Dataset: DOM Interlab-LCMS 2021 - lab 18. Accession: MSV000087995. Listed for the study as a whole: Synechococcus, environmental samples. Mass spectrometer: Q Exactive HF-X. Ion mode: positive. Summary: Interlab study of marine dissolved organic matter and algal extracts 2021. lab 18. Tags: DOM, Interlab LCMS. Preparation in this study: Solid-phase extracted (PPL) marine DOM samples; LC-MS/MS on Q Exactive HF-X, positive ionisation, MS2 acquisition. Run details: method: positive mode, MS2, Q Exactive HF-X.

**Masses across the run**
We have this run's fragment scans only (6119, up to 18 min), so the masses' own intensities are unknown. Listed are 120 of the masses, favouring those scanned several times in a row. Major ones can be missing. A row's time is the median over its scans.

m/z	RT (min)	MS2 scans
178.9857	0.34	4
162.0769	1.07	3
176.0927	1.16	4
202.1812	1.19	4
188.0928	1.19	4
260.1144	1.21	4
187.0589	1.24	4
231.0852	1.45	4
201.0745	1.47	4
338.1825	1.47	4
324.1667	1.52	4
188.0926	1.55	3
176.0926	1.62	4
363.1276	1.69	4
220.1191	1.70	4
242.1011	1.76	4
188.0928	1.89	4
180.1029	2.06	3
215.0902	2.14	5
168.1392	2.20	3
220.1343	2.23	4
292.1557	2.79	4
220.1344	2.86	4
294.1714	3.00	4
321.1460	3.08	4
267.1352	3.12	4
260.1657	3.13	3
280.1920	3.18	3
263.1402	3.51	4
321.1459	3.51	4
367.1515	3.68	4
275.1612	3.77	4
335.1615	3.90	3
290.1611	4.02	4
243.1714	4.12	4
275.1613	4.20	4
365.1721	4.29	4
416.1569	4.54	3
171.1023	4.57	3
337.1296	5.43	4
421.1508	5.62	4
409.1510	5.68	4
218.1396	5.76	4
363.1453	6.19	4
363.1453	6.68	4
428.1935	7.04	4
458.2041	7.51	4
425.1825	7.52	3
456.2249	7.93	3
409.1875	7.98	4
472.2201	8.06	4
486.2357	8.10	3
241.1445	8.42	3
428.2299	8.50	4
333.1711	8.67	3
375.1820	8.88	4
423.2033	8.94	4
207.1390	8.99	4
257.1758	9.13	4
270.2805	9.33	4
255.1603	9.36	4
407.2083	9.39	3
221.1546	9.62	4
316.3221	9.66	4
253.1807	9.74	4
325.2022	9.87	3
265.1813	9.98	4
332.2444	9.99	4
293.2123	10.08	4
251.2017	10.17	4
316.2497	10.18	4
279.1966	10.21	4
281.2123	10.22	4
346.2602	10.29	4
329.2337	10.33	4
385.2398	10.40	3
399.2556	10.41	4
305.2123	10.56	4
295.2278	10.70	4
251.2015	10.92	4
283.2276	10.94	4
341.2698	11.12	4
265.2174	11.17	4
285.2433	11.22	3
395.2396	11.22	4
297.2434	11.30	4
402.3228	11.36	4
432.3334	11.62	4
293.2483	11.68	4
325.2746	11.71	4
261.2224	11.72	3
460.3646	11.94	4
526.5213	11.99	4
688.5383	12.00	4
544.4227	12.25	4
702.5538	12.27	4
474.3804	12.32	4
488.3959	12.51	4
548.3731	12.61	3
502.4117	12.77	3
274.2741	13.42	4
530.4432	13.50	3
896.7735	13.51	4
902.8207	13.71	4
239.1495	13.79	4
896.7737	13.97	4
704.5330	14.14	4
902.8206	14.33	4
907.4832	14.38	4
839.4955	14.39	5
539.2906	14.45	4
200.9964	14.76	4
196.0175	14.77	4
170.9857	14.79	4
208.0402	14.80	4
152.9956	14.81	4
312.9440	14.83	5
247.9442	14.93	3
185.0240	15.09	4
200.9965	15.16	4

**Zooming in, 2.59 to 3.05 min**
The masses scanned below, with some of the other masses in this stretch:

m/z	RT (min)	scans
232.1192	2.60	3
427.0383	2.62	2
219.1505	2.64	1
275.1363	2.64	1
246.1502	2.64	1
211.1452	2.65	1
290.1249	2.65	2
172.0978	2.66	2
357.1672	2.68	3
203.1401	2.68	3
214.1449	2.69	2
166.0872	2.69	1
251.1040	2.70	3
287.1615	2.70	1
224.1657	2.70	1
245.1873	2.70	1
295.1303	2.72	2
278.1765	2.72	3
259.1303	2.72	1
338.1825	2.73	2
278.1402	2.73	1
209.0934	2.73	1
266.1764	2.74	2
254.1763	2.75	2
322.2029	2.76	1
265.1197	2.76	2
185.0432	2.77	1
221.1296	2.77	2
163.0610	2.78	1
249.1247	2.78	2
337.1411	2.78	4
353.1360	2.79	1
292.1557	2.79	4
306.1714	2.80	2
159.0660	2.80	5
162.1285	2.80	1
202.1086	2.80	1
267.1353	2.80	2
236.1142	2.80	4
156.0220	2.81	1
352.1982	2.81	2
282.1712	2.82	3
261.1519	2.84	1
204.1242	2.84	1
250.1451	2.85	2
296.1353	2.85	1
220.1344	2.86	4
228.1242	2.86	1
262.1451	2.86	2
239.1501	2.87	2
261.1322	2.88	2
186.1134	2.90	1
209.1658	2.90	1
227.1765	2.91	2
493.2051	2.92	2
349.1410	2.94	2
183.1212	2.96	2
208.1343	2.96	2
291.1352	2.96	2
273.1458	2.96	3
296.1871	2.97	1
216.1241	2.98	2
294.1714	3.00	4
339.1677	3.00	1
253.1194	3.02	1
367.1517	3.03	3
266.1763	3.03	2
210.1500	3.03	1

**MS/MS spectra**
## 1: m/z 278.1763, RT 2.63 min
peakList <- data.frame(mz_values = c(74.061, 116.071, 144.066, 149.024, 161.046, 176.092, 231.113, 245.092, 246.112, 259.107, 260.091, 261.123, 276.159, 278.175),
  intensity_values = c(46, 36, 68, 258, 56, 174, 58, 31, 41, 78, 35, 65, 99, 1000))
Tentative composition C16H24NO3+.

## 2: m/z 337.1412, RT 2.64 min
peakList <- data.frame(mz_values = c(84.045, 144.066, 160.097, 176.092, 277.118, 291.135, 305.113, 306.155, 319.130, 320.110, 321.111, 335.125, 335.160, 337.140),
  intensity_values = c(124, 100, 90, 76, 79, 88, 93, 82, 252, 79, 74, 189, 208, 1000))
The ion is C16H21N2O6+. Confidence 0.91.
Assigned peaks: 84.045: C4H6NO+; 144.066: C6H10NO3+; 160.097: C7H14NO3+; 176.092: C7H14NO4+; 277.118: C14H17N2O4+; 291.135: C15H19N2O4+; 305.113: C15H17N2O5+; 319.130: C16H19N2O5+; 321.111: C15H17N2O6+; 337.140: C16H21N2O6+ (precursor)

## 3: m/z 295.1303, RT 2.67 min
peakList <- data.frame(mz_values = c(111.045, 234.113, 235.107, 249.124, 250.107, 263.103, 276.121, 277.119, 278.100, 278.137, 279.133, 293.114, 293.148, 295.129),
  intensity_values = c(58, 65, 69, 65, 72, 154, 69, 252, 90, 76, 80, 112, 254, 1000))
Ion C14H19N2O5+, likely [M+H]+ of C14H18N2O5; structure open. Confidence 0.79.
Assigned peaks: 111.045: C6H7O2+; 234.113: C13H16NO3+; 235.107: C12H15N2O3+; 249.124: C13H17N2O3+; 250.107: C13H16NO4+; 263.103: C13H15N2O4+; 277.119: C14H17N2O4+; 295.129: C14H19N2O5+ (precursor)
Ranked candidates for C14H18N2O5 [M+H]+: 7% NC(=O)CCC(C(=O)O)N1C(=O)C2C3CCC(C3)C2C1=O; 5% NC(=O)C(CCC(=O)O)N1C(=O)C2C3CCC(C3)C2C1=O; 88% none of these

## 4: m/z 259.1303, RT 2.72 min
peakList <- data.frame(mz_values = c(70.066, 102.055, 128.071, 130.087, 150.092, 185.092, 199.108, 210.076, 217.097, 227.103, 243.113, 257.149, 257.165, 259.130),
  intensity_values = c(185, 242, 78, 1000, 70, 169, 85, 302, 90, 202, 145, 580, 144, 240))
Ion C11H19N2O5+, likely [M+H]+ of C11H18N2O5; structure open. Confidence 0.91.
Assigned peaks: 70.066: C4H8N+; 102.055: C4H8NO2+; 128.071: C6H10NO2+; 130.087: C6H12NO2+; 150.092: C9H12NO+; 185.092: C8H13N2O3+; 199.108: C9H15N2O3+; 210.076: C10H12NO4+; 227.103: C10H15N2O4+; 259.130: C11H19N2O5+ (precursor)

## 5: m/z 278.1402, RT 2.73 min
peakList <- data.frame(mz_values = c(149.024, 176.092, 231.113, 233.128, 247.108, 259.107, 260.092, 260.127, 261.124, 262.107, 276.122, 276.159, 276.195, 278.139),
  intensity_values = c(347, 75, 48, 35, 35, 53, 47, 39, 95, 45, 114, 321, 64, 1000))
Tentative composition C15H20NO4+.

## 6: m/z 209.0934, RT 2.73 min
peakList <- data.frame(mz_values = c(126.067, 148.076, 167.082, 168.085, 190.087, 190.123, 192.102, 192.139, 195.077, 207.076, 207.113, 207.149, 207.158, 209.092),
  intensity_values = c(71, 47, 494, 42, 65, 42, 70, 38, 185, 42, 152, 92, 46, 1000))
Tentative composition C10H13N2O3+. Confidence 0.89.
Assigned peaks: 148.076: C9H10NO+; 167.082: C8H11N2O2+; 195.077: C9H11N2O3+; 209.092: C10H13N2O3+ (precursor)

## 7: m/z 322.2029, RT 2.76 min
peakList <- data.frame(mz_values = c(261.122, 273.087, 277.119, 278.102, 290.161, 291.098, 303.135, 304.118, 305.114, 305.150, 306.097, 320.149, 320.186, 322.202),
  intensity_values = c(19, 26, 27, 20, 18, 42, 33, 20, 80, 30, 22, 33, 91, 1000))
No formula scored well. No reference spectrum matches.

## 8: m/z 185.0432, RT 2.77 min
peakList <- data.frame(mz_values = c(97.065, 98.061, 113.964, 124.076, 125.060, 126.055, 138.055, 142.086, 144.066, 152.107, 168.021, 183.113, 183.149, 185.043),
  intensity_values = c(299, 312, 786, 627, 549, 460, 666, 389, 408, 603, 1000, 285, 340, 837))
The ion is C6H10NaO5+. This ion alone may not settle the call. Some main peaks are unassigned, so the spectrum may be mixed.

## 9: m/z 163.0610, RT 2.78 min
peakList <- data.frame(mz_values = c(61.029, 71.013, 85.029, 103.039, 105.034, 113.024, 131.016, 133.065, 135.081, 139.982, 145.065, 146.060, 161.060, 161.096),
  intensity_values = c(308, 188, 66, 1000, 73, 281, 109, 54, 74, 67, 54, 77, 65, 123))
The ion is C6H11O5+. Confidence 1.00.
Assigned peaks: 61.029: C2H5O2+; 71.013: C3H3O2+; 85.029: C4H5O2+; 103.039: C4H7O3+; 113.024: C5H5O3+

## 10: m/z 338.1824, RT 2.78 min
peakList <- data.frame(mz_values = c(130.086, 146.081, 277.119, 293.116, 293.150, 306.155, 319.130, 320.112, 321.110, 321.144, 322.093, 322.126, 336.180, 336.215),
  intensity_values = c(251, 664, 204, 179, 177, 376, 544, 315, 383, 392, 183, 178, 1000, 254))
Tentative composition C14H28NO8+. This spectrum alone may not be enough to confirm it.

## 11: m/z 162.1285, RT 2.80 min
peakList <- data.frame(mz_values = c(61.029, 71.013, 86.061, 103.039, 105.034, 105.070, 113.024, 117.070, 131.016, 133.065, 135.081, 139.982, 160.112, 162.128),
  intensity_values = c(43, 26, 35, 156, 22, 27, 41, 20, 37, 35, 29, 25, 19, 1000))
Tentative composition C11H16N+.

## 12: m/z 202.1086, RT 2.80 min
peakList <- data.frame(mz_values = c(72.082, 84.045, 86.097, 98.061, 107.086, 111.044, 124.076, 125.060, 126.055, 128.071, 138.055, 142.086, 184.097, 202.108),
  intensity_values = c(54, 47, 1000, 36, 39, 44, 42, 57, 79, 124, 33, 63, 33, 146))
The ion is C9H16NO4+. Confidence 0.98.
Assigned peaks: 72.082: C4H10N+; 84.045: C4H6NO+; 86.097: C5H12N+; 111.044: C6H7O2+; 124.076: C7H10NO+; 125.060: C7H9O2+; 126.055: C6H8NO2+; 128.071: C6H10NO2+; 142.086: C7H12NO2+; 202.108: C9H16NO4+ (precursor)

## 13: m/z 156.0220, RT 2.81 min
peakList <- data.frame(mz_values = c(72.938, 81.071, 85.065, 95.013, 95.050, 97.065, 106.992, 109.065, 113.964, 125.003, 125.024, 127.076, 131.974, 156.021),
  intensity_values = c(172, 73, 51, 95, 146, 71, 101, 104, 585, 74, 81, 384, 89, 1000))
Low-mass fragments fit 95.050 C6H7O+. No formula scored well. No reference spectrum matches.

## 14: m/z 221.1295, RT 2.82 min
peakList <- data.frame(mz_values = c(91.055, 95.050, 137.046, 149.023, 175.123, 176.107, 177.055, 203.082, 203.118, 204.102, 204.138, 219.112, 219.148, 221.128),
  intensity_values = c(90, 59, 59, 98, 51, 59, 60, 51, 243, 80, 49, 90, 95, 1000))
Ion C12H17N2O2+, likely [M+H]+ of C12H16N2O2; structure open. Confidence 0.85.
Assigned peaks: 91.055: C7H7+; 95.050: C6H7O+; 175.123: C11H15N2+; 176.107: C11H14NO+; 203.118: C12H15N2O+; 204.102: C12H14NO2+; 221.128: C12H17N2O2+ (precursor)

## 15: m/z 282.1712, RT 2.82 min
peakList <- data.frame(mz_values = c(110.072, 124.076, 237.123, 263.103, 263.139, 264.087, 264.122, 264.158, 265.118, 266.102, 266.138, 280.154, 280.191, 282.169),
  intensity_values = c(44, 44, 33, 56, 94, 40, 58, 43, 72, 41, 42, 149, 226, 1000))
Ion C15H24NO4+, likely [M+H]+ of C15H23NO4; structure open.

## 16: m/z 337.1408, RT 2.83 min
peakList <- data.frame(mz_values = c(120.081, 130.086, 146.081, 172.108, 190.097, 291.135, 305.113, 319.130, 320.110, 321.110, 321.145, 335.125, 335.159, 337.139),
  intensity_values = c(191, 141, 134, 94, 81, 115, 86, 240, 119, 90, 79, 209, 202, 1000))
Tentative composition C16H21N2O6+. Confidence 0.89.
Assigned peaks: 120.081: C8H10N+; 130.086: C6H12NO2+; 146.081: C6H12NO3+; 291.135: C15H19N2O4+; 305.113: C15H17N2O5+; 319.130: C16H19N2O5+; 321.110: C15H17N2O6+; 337.139: C16H21N2O6+ (precursor)

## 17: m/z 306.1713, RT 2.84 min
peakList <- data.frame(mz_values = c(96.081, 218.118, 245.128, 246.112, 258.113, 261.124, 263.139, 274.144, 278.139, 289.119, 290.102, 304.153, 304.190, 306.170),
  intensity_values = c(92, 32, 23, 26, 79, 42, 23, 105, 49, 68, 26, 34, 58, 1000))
Ion C17H24NO4+, likely [M+H]+ of C17H23NO4; structure open. Confidence 0.77.
Assigned peaks: 96.081: C6H10N+; 218.118: C13H16NO2+; 246.112: C14H16NO3+; 258.113: C15H16NO3+; 274.144: C16H20NO3+; 278.139: C15H20NO4+; 306.170: C17H24NO4+ (precursor)

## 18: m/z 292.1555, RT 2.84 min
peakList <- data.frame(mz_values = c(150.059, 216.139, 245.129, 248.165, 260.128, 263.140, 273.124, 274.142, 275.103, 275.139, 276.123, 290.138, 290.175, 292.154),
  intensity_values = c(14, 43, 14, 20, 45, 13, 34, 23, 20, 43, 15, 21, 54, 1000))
Neutral losses: CH4O to 260.128, CO2 to 248.165. No formula scored well. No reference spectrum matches.

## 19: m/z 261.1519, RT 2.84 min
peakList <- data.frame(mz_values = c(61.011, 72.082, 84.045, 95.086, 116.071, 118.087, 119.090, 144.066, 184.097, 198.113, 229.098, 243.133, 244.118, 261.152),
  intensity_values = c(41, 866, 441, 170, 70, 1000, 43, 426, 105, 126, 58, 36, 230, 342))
Low-mass fragments fit 118.087 C5H12NO2+, 95.086 C7H11+. No formula scored well. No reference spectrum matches.

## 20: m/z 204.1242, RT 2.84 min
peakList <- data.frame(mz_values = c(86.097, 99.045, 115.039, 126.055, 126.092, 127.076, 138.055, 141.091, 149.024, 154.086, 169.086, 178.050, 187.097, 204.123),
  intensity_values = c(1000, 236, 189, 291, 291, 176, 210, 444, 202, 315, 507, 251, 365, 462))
The ion is C9H18NO4+. Confidence 0.96.
Assigned peaks: 86.097: C5H12N+; 99.045: C5H7O2+; 115.039: C5H7O3+; 126.055: C6H8NO2+; 126.092: C7H12NO+; 127.076: C7H11O2+; 138.055: C7H8NO2+; 141.091: C8H13O2+; 154.086: C8H12NO2+; 169.086: C9H13O3+; 187.097: C9H15O4+; 204.123: C9H18NO4+ (precursor)

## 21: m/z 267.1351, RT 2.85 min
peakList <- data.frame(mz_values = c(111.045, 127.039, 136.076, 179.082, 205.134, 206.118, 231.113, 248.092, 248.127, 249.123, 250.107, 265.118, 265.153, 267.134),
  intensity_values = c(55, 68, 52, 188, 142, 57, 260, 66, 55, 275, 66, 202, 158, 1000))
Ion C13H19N2O4+, likely [M+H]+ of C13H18N2O4; structure open. Confidence 0.85.
Assigned peaks: 111.045: C6H7O2+; 127.039: C6H7O3+; 136.076: C8H10NO+; 179.082: C9H11N2O2+; 205.134: C12H17N2O+; 206.118: C12H16NO2+; 231.113: C13H15N2O2+; 249.123: C13H17N2O3+; 250.107: C13H16NO4+; 267.134: C13H19N2O4+ (precursor)

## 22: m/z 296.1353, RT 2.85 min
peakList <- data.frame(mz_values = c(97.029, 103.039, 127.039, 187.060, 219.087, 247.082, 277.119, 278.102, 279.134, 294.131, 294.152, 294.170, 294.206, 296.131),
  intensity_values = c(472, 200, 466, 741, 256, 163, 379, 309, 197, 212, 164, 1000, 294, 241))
Low-mass fragments fit 103.039 C4H7O3+. No formula scored well. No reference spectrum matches.

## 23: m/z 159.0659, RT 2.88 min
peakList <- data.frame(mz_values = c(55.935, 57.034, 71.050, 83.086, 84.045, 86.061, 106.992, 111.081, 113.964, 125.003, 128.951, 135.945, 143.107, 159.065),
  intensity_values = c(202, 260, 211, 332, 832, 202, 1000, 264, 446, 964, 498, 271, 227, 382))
Low-mass fragments fit 86.061 C4H8NO+, 84.045 C4H6NO+, 83.086 C6H11+, 71.050 C4H7O+, 57.034 C3H5O+. Possible markers: 84.045 (glutamate or glutamine fragment). No formula scored well. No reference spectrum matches.

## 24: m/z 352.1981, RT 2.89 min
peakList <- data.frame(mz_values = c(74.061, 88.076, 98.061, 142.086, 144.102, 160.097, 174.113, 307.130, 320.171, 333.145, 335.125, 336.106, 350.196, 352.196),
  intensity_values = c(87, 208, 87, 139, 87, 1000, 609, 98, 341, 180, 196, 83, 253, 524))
Ion C15H30NO8+, likely [M+H]+ of C15H29NO8; structure open. Confidence 0.92.
Assigned peaks: 74.061: C3H8NO+; 88.076: C4H10NO+; 98.061: C5H8NO+; 142.086: C7H12NO2+; 144.102: C7H14NO2+; 160.097: C7H14NO3+; 174.113: C8H16NO3+; 320.171: C14H26NO7+; 352.196: C15H30NO8+ (precursor)

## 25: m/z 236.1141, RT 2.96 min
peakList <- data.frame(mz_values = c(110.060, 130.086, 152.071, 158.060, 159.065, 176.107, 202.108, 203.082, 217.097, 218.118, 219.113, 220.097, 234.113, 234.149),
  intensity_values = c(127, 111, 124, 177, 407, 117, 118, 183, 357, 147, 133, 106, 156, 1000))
The ion is C9H18NO6+. This scan alone may not settle the call.

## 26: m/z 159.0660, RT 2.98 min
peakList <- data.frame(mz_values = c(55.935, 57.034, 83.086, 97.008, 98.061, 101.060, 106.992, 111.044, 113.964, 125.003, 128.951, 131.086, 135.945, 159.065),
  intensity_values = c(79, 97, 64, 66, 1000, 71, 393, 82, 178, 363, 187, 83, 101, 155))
Tentative composition C7H11O4+. This scan alone may not settle the call. Some main peaks are unassigned, so the spectrum may be mixed.

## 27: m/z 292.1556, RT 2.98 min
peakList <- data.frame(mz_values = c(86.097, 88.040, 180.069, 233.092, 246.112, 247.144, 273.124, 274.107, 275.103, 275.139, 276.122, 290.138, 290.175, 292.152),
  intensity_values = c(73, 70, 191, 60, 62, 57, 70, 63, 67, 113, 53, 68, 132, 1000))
Neutral losses: C2H6O to 246.112. Low-mass fragments fit 88.040 C3H6NO2+, 86.097 C5H12N+. Possible markers: 86.097 (leucine or isoleucine immonium). No formula scored well. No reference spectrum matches.

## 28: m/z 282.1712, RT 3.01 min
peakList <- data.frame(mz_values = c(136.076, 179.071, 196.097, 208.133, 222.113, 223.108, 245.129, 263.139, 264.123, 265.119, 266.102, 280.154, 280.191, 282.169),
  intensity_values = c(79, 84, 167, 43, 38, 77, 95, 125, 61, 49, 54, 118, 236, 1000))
Ion C15H24NO4+, likely [M+H]+ of C15H23NO4; structure open.

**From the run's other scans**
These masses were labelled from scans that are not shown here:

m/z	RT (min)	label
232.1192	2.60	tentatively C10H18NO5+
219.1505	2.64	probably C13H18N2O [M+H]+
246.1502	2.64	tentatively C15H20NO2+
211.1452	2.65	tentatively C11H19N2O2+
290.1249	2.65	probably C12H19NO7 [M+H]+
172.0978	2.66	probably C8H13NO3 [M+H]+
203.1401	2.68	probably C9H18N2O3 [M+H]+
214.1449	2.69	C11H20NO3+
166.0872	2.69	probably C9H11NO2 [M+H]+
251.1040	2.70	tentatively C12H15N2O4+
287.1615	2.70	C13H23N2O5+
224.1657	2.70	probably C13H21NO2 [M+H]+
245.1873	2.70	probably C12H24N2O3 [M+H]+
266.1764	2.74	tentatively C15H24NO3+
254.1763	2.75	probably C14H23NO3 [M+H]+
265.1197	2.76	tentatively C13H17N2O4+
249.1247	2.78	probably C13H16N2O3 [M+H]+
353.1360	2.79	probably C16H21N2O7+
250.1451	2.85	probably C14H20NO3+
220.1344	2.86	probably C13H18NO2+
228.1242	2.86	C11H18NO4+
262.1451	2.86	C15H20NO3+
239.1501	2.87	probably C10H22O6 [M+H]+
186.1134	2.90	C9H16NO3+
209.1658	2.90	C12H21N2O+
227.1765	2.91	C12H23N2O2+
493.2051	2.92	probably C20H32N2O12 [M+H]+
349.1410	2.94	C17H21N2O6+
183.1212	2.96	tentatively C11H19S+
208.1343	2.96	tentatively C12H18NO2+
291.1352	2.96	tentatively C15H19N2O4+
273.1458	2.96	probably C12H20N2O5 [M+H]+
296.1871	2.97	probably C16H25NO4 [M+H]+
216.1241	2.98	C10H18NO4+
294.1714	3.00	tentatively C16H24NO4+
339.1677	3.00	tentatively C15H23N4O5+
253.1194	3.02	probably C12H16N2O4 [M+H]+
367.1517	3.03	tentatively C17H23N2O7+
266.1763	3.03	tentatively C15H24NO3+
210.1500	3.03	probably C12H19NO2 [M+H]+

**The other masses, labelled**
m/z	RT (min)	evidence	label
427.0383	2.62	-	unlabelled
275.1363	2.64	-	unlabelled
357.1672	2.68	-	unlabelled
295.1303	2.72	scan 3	probably C14H18N2O5 [M+H]+
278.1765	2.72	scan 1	tentatively C16H24NO3+
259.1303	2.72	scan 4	probably C11H18N2O5 [M+H]+
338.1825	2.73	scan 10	tentatively C14H28NO8+
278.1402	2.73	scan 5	tentatively C15H20NO4+
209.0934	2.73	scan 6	tentatively C10H13N2O3+
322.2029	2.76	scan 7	unlabelled
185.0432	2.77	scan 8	probably C6H10NaO5+ (the spectrum may be mixed)
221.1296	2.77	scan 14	probably C12H16N2O2 [M+H]+
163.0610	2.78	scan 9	C6H11O5+
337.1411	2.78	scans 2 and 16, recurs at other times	C16H21N2O6+ (perhaps background, or a peak's tail)
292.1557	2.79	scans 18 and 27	unlabelled
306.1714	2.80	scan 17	probably C17H23NO4 [M+H]+
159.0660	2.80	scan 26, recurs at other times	tentatively C7H11O4+ (the spectrum may be mixed) (perhaps background, or a peak's tail)
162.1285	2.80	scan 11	tentatively C11H16N+
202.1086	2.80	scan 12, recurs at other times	C9H16NO4+ (perhaps background, or a peak's tail)
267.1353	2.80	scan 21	probably C13H18N2O4 [M+H]+
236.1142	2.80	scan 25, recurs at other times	probably C9H18NO6+ (perhaps background, or a peak's tail)
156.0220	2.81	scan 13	unlabelled
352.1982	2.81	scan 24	probably C15H29NO8 [M+H]+
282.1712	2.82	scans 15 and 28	probably C15H23NO4 [M+H]+
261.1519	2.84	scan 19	unlabelled
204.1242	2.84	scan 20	C9H18NO4+
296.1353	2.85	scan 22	unlabelled
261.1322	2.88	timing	probably [M+Na]+ of the molecule that gives 239.1501 (C10H22O6)

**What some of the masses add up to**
- At 2.87 min, 2 masses probably come from one molecule, C10H22O6: 239.1501 [M+H]+ and 261.1322 [M+Na]+.